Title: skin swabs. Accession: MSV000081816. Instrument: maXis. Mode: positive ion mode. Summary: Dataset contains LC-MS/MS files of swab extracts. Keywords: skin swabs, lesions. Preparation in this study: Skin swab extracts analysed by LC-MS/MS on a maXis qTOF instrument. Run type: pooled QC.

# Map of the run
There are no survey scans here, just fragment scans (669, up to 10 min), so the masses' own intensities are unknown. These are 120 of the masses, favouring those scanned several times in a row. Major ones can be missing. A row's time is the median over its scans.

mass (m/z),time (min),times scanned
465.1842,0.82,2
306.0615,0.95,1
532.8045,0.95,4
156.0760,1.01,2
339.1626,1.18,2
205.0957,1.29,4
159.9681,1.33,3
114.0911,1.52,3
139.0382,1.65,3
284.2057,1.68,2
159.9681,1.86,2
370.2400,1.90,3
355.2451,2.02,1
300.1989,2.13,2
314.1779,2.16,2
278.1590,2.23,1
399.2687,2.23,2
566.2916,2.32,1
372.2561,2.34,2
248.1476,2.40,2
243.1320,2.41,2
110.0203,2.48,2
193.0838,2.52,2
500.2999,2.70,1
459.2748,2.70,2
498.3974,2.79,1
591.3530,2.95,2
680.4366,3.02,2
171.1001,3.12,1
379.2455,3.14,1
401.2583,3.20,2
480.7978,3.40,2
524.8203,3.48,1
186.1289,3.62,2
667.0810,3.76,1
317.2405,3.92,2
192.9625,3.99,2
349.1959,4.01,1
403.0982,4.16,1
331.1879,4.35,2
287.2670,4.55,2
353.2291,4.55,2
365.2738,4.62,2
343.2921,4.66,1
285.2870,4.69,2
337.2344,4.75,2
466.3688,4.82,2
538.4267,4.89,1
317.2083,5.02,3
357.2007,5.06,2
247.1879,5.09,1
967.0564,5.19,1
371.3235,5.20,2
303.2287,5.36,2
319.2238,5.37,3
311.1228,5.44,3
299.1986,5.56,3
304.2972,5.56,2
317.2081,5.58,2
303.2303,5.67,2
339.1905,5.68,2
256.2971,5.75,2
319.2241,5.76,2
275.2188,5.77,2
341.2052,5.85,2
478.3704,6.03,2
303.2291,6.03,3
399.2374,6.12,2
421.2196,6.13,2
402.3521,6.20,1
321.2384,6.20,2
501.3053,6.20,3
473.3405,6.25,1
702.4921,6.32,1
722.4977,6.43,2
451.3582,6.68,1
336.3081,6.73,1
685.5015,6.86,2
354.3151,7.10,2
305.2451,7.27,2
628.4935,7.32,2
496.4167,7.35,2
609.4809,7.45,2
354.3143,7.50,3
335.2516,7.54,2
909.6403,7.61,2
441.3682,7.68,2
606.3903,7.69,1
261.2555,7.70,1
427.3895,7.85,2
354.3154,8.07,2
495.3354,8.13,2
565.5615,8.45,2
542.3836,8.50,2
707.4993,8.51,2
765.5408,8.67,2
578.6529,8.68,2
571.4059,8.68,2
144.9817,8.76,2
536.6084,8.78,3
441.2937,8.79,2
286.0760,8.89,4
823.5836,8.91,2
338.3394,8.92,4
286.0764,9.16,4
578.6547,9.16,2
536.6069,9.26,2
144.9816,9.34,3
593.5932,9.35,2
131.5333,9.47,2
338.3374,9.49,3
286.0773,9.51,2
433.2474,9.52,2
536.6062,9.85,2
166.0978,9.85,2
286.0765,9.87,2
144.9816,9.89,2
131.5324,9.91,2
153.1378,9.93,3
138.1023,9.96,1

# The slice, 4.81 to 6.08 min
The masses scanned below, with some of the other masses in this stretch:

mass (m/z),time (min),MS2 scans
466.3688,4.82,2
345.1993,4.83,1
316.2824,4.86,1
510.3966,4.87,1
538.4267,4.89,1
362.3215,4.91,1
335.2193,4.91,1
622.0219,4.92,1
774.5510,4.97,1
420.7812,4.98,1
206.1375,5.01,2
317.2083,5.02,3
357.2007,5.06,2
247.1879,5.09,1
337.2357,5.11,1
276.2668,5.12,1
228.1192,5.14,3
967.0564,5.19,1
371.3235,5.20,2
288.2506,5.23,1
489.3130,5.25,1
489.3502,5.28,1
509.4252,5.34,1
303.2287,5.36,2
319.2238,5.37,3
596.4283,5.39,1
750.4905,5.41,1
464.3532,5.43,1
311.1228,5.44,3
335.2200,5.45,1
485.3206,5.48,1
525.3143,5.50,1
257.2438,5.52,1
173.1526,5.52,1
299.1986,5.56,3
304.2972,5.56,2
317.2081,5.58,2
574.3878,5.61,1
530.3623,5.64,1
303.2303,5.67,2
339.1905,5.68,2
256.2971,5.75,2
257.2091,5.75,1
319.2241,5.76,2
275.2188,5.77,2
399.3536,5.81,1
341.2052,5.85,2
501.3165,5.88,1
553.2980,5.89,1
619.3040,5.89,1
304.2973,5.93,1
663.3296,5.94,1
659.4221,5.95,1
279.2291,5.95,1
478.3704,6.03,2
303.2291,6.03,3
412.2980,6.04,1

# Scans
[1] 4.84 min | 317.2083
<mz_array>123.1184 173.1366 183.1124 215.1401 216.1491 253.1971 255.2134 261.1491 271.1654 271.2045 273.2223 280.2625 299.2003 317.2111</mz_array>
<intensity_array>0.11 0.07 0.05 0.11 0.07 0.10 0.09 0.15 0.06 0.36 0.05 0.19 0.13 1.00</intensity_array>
C20H29O3+; most likely C20H28O3 as [M+H]+. No structure assigned.
Peaks:
317.2111 C20H29O3+ precursor
299.2003 C20H27O2+
273.2223 C19H29O+
271.2045 C19H27O+
261.1491 C16H21O3+
255.2134 C19H27+
253.1971 C19H25+
123.1184 C9H15+

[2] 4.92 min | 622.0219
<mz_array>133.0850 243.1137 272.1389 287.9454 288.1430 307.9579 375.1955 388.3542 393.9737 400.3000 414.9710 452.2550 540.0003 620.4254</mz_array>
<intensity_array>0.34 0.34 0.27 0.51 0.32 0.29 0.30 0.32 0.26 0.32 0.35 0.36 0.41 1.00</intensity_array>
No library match. No formula scored well.

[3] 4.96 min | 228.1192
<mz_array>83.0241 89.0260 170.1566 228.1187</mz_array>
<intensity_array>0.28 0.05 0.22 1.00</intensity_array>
Tentative composition C9H19NNaO4+. This ion alone may not settle the call.

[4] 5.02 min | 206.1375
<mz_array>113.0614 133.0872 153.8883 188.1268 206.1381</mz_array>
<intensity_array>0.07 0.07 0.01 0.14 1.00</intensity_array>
Tentatively Dexpanthenol, CC(C)(CO)C(O)C(=O)NCCCO or a related isomer (C9H19NO4, [M+H]+).
Peaks:
206.1381 C9H20NO4+ precursor
188.1268 C9H18NO3+
133.0872 C6H13O3+
113.0614 C6H9O2+
Candidates for C9H19NO4 [M+H]+, with the chance of each:
Dexpanthenol, CC(C)(CO)C(O)C(=O)NCCCO (41%)
2-(hydroxymethyl)-6-propylpiperidine-3,4,5-triol, CCCC1NC(CO)C(O)C(O)C1O (4%)
something else (55%)

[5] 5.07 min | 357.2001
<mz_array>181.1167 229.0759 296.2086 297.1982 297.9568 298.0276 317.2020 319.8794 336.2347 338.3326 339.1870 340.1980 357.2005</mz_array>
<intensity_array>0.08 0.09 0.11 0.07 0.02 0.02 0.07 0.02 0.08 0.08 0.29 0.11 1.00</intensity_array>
Tentative composition C20H30NaO4+. This scan alone may not settle the call.

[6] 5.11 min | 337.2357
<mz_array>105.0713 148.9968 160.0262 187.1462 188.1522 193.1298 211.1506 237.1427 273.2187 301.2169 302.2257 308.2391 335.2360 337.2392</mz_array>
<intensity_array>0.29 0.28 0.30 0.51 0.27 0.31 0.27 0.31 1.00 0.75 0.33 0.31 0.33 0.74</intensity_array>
C20H33O4+; most likely C20H32O4 as [M+H]+. No structure assigned.

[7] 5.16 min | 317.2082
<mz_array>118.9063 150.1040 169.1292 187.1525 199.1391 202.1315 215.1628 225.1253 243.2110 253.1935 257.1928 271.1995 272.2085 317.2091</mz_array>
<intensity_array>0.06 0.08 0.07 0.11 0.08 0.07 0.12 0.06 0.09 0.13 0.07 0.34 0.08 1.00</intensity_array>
Composition C20H29O3+; not identified further. This scan alone may not settle the call.

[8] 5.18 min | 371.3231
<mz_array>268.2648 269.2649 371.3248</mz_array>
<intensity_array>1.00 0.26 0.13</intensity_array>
Tentative composition C21H43N2O3+.
Peaks:
371.3248 C21H43N2O3+ precursor
268.2648 C17H34NO+

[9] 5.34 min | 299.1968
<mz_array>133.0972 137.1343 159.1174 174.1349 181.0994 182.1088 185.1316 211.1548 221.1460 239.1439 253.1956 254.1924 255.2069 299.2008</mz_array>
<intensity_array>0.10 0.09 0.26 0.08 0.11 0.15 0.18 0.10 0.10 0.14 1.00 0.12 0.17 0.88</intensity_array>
C20H27O2+; most likely C20H26O2 as [M+H]+. No structure assigned. This scan alone may not settle the call.
Peaks:
299.2008 C20H27O2+ precursor
253.1956 C19H25+
239.1439 C17H19O+
185.1316 C14H17+
181.0994 C14H13+
159.1174 C12H15+

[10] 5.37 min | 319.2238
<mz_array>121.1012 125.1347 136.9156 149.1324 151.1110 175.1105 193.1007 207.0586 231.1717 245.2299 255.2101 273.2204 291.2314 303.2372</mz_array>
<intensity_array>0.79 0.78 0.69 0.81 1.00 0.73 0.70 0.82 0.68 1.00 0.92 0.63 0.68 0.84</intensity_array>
Composition C20H31O3+; not identified further. This scan alone may not settle the call.

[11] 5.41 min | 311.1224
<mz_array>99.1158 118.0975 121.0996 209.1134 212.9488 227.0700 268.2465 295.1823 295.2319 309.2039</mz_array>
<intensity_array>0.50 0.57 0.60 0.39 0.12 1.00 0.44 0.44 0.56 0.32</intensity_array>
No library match. No formula scored well. Small ions: 118.0975 C4H12N3O+, 99.1158 C7H15+.

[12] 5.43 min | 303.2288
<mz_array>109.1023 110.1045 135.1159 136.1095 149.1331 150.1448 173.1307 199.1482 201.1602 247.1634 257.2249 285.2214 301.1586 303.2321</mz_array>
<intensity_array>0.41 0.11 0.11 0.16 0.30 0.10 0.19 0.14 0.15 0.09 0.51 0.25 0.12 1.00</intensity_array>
Tentative composition C20H31O2+.
Peaks:
303.2321 C20H31O2+ precursor
285.2214 C20H29O+
257.2249 C19H29+
199.1482 C15H19+
173.1307 C13H17+
149.1331 C11H17+
135.1159 C10H15+
109.1023 C8H13+
Candidates for C20H30O2 [M+H]+, with the chance of each:
(5xi,9xi,13alpha)-Pimara-7,15-dien-18-oic acid, C=CC1(C)CCC2C(=CCC3C(C)(C(=O)O)CCCC23C)C1 (11%)
something else (89%)

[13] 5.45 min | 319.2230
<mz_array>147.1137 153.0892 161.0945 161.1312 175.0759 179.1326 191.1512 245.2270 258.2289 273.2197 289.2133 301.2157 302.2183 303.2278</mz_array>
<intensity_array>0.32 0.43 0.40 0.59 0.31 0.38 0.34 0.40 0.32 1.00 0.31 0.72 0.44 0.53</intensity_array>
Composition C20H31O3+; not identified further. This scan alone may not settle the call.
Peaks:
301.2157 C20H29O2+
289.2133 C19H29O2+
273.2197 C19H29O+
245.2270 C18H29+
175.0759 C11H11O2+
161.1312 C12H17+
161.0945 C11H13O+
153.0892 C9H13O2+
Candidates for C20H30O3 [M+H]+, with the chance of each:
Isosteviol, CC12CCC3C(CCC4C(C)(C(=O)O)CCCC34C)(CC1=O)C2 (20%)
Steviol, C=C1CC23CCC4C(C)(C(=O)O)CCCC4(C)C2CCC1(O)C3 (7%)
something else (73%)

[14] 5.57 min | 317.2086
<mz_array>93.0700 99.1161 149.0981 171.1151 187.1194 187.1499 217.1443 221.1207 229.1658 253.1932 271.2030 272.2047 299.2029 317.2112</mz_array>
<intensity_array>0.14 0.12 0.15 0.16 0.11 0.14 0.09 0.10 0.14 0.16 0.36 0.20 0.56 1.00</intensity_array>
Tentative composition C20H29O3+.
Peaks:
317.2112 C20H29O3+ precursor
299.2029 C20H27O2+
271.2030 C19H27O+
253.1932 C19H25+
187.1499 C14H19+
171.1151 C13H15+
99.1161 C7H15+
93.0700 C7H9+

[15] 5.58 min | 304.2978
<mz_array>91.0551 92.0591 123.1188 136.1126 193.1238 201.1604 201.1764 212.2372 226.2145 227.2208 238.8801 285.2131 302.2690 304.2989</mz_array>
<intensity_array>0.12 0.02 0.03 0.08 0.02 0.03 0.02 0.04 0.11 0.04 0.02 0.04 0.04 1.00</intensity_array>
Tentatively Benzododecinium, CCCCCCCCCCCC[N+](C)(C)Cc1ccccc1 or a related isomer (C21H38N, [M]+).

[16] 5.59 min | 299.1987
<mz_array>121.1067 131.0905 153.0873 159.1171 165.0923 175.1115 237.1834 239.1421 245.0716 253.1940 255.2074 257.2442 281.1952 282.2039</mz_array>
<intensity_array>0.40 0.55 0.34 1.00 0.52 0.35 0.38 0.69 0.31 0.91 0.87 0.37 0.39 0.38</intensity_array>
Composition C20H27O2+; not identified further. This scan alone may not settle the call.
Peaks:
255.2074 C19H27+
253.1940 C19H25+
239.1421 C17H19O+
175.1115 C12H15O+
165.0923 C10H13O2+
159.1171 C12H15+

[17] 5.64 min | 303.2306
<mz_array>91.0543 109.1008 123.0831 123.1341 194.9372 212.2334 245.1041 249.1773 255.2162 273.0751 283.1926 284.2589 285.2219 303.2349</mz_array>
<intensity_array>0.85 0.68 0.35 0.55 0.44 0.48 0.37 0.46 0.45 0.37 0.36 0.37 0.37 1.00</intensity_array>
Tentative composition C20H31O2+. Much of the strong signal is not assigned to this ion.

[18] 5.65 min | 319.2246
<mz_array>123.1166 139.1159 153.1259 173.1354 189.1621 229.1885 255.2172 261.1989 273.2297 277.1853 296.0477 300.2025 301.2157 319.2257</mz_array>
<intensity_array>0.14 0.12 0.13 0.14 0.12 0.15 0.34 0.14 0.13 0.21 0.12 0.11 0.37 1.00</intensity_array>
Tentative composition C20H31O3+. Much of the strong signal is not assigned to this ion.

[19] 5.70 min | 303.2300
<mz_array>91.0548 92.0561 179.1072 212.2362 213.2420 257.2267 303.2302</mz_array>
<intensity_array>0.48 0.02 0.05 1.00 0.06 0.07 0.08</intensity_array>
Composition C20H31O2+; not identified further. This scan alone may not settle the call. Much of the strong signal is not assigned to this ion.

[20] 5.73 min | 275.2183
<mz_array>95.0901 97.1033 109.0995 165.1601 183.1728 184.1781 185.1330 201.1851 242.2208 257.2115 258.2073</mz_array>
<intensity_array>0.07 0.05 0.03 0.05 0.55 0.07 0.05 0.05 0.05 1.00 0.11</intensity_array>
Probably MG 12:0, C15H30O4, as [M+H]+.
Peaks:
257.2115 C15H29O3+
201.1851 C12H25O2+
183.1728 C12H23O+

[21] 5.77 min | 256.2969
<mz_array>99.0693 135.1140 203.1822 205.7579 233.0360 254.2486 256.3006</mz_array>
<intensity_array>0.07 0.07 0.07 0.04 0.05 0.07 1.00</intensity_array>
Tentative composition C17H38N+. This scan alone may not settle the call.

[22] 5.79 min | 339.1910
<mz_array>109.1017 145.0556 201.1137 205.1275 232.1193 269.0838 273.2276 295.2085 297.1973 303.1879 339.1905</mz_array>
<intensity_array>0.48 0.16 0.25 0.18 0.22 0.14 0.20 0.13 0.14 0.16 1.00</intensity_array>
Composition C20H28NaO3+; not identified further. This ion alone may not settle the call.

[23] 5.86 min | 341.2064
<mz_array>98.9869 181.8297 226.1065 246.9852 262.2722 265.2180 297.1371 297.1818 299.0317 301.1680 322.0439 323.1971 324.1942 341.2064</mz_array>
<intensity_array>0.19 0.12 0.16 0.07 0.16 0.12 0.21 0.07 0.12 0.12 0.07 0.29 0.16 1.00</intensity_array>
Tentative composition C20H30NaO3+. This scan alone may not settle the call.

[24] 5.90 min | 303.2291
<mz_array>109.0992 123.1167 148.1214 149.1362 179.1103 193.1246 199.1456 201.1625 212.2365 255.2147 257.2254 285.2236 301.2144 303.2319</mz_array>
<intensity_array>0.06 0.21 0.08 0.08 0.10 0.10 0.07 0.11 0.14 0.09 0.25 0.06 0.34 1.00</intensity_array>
Tentative composition C20H31O2+.

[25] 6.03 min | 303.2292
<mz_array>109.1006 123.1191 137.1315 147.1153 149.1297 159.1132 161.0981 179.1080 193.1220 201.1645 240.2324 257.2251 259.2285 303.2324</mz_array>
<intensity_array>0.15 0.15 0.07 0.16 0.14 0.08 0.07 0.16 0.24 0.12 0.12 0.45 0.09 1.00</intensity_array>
Tentative composition C20H31O2+.
Peaks:
303.2324 C20H31O2+ precursor
257.2251 C19H29+
201.1645 C15H21+
193.1220 C12H17O2+
179.1080 C11H15O2+
147.1153 C11H15+
137.1315 C10H17+
109.1006 C8H13+

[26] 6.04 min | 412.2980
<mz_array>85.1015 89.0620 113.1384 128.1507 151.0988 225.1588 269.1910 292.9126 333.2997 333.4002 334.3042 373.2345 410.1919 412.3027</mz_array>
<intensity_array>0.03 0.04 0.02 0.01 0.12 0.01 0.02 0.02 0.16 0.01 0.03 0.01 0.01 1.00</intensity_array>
Tentative composition C21H43NNaO5+. This ion alone may not settle the call.
Peaks:
412.3027 C21H43NNaO5+ precursor
333.2997 C19H41O4+
85.1015 C6H13+

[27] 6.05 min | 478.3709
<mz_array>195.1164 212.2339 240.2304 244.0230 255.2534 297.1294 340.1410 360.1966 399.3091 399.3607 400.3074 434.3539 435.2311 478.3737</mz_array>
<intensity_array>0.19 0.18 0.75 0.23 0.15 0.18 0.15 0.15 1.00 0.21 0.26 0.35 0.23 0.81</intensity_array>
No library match. Formula candidates: C29H52NO2S+ 0.41; C32H48NO2+ 0.12.

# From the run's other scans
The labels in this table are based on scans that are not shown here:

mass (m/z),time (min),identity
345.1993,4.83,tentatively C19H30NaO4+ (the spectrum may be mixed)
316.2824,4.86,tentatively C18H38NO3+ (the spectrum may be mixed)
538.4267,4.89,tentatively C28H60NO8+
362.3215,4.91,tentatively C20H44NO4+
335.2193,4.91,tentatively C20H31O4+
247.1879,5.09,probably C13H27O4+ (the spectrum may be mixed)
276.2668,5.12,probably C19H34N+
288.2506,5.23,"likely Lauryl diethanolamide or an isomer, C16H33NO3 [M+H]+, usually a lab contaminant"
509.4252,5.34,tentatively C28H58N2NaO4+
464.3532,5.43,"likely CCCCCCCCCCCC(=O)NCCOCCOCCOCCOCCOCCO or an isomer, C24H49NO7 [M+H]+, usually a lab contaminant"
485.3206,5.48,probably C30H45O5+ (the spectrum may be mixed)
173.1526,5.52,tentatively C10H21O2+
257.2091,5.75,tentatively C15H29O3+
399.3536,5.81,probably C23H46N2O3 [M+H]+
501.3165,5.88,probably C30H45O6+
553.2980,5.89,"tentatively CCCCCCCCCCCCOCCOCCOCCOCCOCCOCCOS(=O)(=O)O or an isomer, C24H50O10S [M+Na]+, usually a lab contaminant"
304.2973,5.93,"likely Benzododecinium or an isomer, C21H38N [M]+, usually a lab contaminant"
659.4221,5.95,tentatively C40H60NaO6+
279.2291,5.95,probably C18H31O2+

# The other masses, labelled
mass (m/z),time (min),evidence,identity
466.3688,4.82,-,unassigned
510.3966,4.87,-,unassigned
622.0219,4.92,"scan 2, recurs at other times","unassigned (perhaps background, or a peak's tail)"
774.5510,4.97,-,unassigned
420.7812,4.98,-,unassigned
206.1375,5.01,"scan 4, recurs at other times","tentatively Dexpanthenol or an isomer, C9H19NO4 [M+H]+ (perhaps background, or a peak's tail)"
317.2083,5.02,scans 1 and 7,probably C20H28O3 [M+H]+
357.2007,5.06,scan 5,tentatively C20H30NaO4+
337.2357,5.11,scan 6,probably C20H32O4 [M+H]+
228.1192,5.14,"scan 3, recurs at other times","tentatively C9H19NNaO4+ (perhaps background, or a peak's tail)"
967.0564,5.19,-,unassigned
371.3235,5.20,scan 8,tentatively C21H43N2O3+
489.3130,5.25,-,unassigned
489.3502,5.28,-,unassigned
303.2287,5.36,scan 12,tentatively C20H31O2+
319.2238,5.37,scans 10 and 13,probably C20H31O3+
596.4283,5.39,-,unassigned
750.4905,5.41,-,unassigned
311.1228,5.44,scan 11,unassigned
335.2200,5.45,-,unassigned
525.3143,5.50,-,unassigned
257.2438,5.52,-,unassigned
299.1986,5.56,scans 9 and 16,probably C20H26O2 [M+H]+
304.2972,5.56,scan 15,"tentatively Benzododecinium or an isomer, C21H38N [M]+, usually a lab contaminant"
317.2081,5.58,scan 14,tentatively C20H29O3+
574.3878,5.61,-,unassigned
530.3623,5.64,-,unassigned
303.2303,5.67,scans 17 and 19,tentatively C20H31O2+ (the spectrum may be mixed)
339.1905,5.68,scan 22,probably C20H28NaO3+
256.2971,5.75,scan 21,tentatively C17H38N+
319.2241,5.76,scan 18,tentatively C20H31O3+ (the spectrum may be mixed)
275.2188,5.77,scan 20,"likely MG 12:0, C15H30O4 [M+H]+"
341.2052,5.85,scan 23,tentatively C20H30NaO3+
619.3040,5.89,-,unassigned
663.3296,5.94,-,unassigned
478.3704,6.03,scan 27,unassigned
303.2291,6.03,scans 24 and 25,tentatively C20H31O2+
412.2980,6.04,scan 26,tentatively C21H43NNaO5+